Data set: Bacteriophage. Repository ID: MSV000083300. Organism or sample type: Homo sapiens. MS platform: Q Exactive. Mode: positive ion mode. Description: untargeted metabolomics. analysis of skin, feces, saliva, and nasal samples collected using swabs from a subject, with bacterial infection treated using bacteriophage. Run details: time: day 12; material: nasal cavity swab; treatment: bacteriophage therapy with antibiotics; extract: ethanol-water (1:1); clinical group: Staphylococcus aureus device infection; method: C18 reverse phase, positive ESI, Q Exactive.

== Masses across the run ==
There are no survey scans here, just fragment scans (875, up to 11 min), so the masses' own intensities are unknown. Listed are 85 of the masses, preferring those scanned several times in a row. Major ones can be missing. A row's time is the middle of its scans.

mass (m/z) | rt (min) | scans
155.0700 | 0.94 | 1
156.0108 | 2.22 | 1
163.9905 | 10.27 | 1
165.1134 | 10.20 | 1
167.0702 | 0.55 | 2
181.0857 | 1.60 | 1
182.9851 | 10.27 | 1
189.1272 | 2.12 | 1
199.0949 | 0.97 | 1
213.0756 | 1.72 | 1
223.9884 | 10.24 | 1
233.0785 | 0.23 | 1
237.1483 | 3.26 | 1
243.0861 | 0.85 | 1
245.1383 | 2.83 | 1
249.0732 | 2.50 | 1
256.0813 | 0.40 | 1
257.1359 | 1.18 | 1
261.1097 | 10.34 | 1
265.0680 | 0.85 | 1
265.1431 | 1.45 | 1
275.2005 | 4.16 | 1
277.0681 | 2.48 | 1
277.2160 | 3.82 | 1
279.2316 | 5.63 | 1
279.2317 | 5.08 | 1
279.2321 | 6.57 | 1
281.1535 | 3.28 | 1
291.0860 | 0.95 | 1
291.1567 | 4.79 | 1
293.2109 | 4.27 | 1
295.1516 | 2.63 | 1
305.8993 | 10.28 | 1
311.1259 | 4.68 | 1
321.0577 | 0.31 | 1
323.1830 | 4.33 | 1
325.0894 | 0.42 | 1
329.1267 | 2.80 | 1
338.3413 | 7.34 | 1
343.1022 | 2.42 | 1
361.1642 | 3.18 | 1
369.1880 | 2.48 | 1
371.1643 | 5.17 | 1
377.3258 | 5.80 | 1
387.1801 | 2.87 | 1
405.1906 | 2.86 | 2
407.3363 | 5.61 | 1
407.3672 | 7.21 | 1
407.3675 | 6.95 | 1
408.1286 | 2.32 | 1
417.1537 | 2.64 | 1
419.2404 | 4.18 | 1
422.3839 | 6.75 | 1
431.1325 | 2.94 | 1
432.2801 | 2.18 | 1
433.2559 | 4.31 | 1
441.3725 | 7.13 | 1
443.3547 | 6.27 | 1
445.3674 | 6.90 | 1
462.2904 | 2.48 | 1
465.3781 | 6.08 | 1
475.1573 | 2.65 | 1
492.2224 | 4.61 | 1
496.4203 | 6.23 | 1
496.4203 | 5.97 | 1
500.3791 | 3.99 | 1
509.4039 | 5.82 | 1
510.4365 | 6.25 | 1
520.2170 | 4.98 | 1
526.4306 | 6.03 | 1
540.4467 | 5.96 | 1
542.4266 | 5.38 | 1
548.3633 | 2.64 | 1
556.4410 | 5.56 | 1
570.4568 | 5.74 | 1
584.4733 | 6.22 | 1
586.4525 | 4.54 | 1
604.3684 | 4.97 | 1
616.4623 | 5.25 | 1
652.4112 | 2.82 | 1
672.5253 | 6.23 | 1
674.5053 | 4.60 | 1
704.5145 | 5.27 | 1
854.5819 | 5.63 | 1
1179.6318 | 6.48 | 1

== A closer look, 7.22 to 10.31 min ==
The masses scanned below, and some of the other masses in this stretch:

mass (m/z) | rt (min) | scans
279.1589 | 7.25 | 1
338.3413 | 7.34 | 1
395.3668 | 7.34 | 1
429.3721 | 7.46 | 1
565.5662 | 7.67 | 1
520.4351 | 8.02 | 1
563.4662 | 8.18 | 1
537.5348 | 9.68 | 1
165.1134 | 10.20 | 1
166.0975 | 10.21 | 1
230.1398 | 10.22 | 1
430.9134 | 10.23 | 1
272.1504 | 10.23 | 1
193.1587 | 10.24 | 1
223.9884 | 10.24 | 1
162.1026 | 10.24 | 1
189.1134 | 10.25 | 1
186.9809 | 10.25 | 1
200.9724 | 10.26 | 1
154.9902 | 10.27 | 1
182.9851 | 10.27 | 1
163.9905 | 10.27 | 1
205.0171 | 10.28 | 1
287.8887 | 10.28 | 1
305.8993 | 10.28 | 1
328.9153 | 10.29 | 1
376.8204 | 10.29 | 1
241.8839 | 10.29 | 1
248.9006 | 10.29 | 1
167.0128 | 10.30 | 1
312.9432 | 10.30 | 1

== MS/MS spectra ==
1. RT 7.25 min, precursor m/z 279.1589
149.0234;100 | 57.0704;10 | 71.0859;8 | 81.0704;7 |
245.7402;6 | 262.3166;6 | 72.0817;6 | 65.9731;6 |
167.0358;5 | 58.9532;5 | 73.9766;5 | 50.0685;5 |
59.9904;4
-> Best ion formula, uncertain: C16H23O4+. This spectrum alone may not be enough to confirm it.
Peak assignments:
- 57.0704: C4H9+
- 71.0859: C5H11+
- 81.0704: C6H9+
- 149.0234: C8H5O3+
Ranked candidates for C16H22O4 [M+H]+:
- 51% Dibutyl phthalate, CCCCOC(=O)c1ccccc1C(=O)OCCCC
- 9% Diisobutyl phthalate, CC(C)COC(=O)c1ccccc1C(=O)OCC(C)C
- 40% something else

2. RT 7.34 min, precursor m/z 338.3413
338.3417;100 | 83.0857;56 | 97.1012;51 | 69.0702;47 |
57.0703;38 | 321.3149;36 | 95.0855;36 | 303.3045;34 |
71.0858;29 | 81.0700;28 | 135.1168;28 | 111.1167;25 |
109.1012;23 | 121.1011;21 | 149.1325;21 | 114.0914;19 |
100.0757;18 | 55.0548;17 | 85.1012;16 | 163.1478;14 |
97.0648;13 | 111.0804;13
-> Ion C22H44NO+, likely [M+H]+ of C22H43NO; structure open. Class: Fatty Acyls.
Peak assignments:
- 55.0548: C4H7+
- 57.0703: C4H9+
- 69.0702: C5H9+
- 71.0858: C5H11+
- 81.0700: C6H9+
- 83.0857: C6H11+
- 85.1012: C6H13+
- 95.0855: C7H11+
- 97.0648: C6H9O+
- 97.1012: C7H13+
- 100.0757: C5H10NO+
- 109.1012: C8H13+
- 111.0804: C7H11O+
- 111.1167: C8H15+
- 114.0914: C6H12NO+
- 121.1011: C9H13+
- 135.1168: C10H15+
- 149.1325: C11H17+
- 163.1478: C12H19+
- 303.3045: C22H39+ (H2O + NH3 lost)
- 321.3149: C22H41O+ (NH3 lost)
- 338.3417: precursor

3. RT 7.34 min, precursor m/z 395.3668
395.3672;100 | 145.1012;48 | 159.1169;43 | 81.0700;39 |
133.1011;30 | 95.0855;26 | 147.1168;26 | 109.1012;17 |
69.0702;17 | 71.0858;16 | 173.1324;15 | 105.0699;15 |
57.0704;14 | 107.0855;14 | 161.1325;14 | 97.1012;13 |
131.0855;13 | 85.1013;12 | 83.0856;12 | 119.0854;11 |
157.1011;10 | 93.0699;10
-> Ion C29H47+, likely [M+H-2H2O]+ of C29H50O2; structure open. Class: Steroids and steroid derivatives.
Peak assignments:
- 57.0704: C4H9+
- 69.0702: C5H9+
- 71.0858: C5H11+
- 81.0700: C6H9+
- 83.0856: C6H11+
- 85.1013: C6H13+
- 93.0699: C7H9+
- 95.0855: C7H11+
- 97.1012: C7H13+
- 105.0699: C8H9+
- 107.0855: C8H11+
- 109.1012: C8H13+
- 119.0854: C9H11+
- 131.0855: C10H11+
- 133.1011: C10H13+
- 145.1012: C11H13+
- 147.1168: C11H15+
- 157.1011: C12H13+
- 159.1169: C12H15+
- 161.1325: C12H17+
- 173.1324: C13H17+
- 395.3672: precursor

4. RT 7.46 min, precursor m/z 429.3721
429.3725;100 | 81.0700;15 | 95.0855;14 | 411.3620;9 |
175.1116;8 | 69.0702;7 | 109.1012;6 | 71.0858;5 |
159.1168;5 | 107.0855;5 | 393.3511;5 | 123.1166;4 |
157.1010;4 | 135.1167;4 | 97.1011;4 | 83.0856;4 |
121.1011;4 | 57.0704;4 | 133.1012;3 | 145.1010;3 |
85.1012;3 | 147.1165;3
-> [M+H]+ of C29H48O2; a weak lead is CCC(CCC(C)C1CCC2C3C(=O)C=C4CC(O)CCC4(C)C3CCC12C)C(C)C or something close to it. Class: Steroids and steroid derivatives.
Peak assignments:
- 57.0704: C4H9+
- 69.0702: C5H9+
- 71.0858: C5H11+
- 81.0700: C6H9+
- 83.0856: C6H11+
- 85.1012: C6H13+
- 95.0855: C7H11+
- 97.1011: C7H13+
- 107.0855: C8H11+
- 109.1012: C8H13+
- 121.1011: C9H13+
- 123.1166: C9H15+
- 133.1012: C10H13+
- 135.1167: C10H15+
- 145.1010: C11H13+
- 147.1165: C11H15+
- 157.1010: C12H13+
- 159.1168: C12H15+
- 175.1116: C12H15O+
- 393.3511: C29H45+ (2 H2O lost)
- 411.3620: C29H47O+ (H2O lost)
- 429.3725: precursor
Ranked candidates for C29H48O2 [M+H]+:
- 38% CCC(CCC(C)C1CCC2C3C(=O)C=C4CC(O)CCC4(C)C3CCC12C)C(C)C
- 8% Stigmastane-3,6-dione, CCC(CCC(C)C1CCC2C3CC(=O)C4CC(=O)CCC4(C)C3CCC12C)C(C)C
- 4% CCC(CCC(C)C1CCC2C3C(C=O)=C4CC(O)CCC4(C)C3CCC12C)C(C)C
- 3% CCC(CCC(C)C1CCC2C3C(=O)C(=O)C4CCCCC4(C)C3CCC12C)C(C)C
- 47% something else

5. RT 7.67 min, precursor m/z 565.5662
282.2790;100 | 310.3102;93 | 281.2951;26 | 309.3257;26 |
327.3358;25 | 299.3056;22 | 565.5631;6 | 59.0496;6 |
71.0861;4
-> [M+H]+ of C36H72N2O2; probably N-[2-(hexadecanoylamino)ethyl]octadecanamide, CCCCCCCCCCCCCCCCCC(=O)NCCNC(=O)CCCCCCCCCCCCCCC or a near isomer. Class: Fatty Acyls.
Peak assignments:
- 59.0496: C3H7O+
- 71.0861: C5H11+
- 281.2951: C18H37N2+
- 282.2790: C18H36NO+
- 299.3056: C18H39N2O+
- 309.3257: C20H41N2+
- 310.3102: C20H40NO+
- 565.5631: precursor

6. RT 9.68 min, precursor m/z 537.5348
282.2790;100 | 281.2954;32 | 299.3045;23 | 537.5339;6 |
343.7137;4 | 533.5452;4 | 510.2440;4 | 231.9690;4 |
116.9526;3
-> [M+H]+ of C34H68N2O2; probably N-[2-(hexadecanoylamino)ethyl]hexadecanamide, CCCCCCCCCCCCCCCC(=O)NCCNC(=O)CCCCCCCCCCCCCCC or a near isomer. Class: Fatty Acyls.
Peak assignments:
- 281.2954: C18H37N2+
- 282.2790: C18H36NO+
- 537.5339: precursor

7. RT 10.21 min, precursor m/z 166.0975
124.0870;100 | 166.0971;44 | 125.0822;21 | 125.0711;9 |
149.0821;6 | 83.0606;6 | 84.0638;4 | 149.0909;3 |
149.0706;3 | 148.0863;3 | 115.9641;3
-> Ion C8H12N3O+, likely [M+H]+ of C8H11N3O; structure open.
Peak assignments:
- 83.0606: C4H7N2+ (C4H5NO lost)
- 124.0870: C6H10N3+ (C2H2O lost)
- 125.0711: C6H9N2O+ (C2H3N lost)
- 166.0971: precursor
Ranked candidates for C8H11N3O [M+H]+:
- 9% N-(2,5-dimethylpyrimidin-4-yl)acetamide, CC(=O)Nc1nc(C)ncc1C (in silico)
- 4% CC(=O)Nc1cnc(C)nc1C (in silico)
- 4% CC(=O)Nc1nc(C)cnc1C (in silico)
- 83% something else

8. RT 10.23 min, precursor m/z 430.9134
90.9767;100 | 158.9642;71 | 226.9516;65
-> Likely salt cluster ion.

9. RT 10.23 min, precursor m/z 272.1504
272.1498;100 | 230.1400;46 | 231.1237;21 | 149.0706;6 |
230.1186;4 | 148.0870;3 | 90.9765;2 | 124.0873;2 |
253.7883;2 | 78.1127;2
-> Likely inorganic or metal-containing ion. A better scan would help confirm this.

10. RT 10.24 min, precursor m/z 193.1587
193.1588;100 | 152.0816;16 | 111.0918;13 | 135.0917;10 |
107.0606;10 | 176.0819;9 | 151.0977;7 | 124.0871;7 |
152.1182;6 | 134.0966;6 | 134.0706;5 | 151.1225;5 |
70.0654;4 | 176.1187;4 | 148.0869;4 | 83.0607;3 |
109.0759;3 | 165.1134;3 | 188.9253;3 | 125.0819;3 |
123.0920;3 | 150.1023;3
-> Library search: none. No confident formula. Fragments with one fitting formula: 152.1182 C8H14N3+, 150.1023 C8H12N3+, 135.0917 C8H11N2+, 134.0966 C9H12N+, 124.0871 C6H10N3+, 123.0920 C7H11N2+.

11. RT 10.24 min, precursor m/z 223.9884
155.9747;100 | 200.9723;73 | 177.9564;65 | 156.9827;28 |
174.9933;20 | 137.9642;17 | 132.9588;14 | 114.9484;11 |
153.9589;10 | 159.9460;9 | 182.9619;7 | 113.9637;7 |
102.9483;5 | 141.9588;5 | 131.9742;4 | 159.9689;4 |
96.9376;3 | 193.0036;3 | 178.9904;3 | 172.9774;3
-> Likely inorganic or metal-containing ion.

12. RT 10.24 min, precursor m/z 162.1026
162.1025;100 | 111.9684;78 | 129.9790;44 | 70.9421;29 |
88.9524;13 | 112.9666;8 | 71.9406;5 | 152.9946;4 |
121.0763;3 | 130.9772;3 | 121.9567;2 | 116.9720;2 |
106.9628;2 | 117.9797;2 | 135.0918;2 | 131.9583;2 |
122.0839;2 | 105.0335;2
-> Best ion formula, uncertain: C9H12N3+. Much of the strong signal is not assigned to this ion.

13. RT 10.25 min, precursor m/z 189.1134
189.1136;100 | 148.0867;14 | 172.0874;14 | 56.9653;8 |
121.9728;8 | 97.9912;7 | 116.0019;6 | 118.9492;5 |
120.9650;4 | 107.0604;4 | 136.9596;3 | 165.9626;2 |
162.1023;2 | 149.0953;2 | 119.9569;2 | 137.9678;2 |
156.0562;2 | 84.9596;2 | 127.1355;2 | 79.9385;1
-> The ion is C10H13N4+. A better scan would help confirm this.

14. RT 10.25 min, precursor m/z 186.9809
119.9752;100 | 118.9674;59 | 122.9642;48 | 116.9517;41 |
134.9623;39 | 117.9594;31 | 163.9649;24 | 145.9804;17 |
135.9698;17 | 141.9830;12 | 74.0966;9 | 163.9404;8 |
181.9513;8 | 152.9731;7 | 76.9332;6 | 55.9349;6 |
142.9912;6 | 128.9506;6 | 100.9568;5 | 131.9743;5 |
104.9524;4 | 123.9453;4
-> Likely inorganic or metal-containing ion.

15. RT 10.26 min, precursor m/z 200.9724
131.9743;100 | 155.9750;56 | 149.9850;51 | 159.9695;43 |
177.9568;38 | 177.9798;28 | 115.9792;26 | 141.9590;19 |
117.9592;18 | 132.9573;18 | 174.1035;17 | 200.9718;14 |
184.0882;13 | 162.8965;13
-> Likely inorganic or metal-containing ion.

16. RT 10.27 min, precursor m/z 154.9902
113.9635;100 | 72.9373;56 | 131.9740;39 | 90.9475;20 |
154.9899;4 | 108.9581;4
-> Likely inorganic or metal-containing ion.

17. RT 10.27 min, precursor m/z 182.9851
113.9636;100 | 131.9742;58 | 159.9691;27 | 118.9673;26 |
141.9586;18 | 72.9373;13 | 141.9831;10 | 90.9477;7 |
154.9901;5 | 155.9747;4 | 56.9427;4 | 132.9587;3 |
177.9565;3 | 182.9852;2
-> Likely inorganic or metal-containing ion.

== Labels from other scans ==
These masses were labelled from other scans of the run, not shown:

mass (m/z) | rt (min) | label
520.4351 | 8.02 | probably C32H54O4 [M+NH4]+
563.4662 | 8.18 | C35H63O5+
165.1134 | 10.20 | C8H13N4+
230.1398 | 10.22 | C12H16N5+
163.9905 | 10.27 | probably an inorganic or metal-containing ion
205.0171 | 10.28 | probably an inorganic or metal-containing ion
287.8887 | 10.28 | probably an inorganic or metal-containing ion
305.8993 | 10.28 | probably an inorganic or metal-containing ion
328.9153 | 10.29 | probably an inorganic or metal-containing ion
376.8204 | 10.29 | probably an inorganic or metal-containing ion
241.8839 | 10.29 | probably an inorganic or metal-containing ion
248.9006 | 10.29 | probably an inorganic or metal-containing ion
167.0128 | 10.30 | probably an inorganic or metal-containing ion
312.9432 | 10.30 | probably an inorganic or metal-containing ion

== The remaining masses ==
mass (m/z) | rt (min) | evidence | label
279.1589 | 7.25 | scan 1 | tentatively C16H23O4+
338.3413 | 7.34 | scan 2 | probably C22H43NO [M+H]+
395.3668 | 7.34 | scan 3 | probably C29H50O2 [M+H-2H2O]+
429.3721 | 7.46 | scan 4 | tentatively CCC(CCC(C)C1CCC2C3C(=O)C=C4CC(O)CCC4(C)C3CCC12C)C(C)C or an isomer, C29H48O2 [M+H]+
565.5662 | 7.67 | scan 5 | likely N-[2-(hexadecanoylamino)ethyl]octadecanamide or an isomer, C36H72N2O2 [M+H]+, usually a lab contaminant
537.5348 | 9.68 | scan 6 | likely N-[2-(hexadecanoylamino)ethyl]hexadecanamide or an isomer, C34H68N2O2 [M+H]+, usually a lab contaminant
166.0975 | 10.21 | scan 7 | probably C8H11N3O [M+H]+
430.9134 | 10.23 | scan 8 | probably a salt cluster ion
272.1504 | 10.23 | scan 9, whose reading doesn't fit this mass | unassigned
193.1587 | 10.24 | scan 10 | unassigned
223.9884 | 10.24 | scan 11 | probably an inorganic or metal-containing ion
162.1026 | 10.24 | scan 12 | tentatively C9H12N3+ (the spectrum may be mixed)
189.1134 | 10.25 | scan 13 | probably C10H13N4+
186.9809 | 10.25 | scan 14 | probably an inorganic or metal-containing ion
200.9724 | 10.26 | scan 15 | probably an inorganic or metal-containing ion
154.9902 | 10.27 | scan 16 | probably an inorganic or metal-containing ion
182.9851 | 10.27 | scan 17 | probably an inorganic or metal-containing ion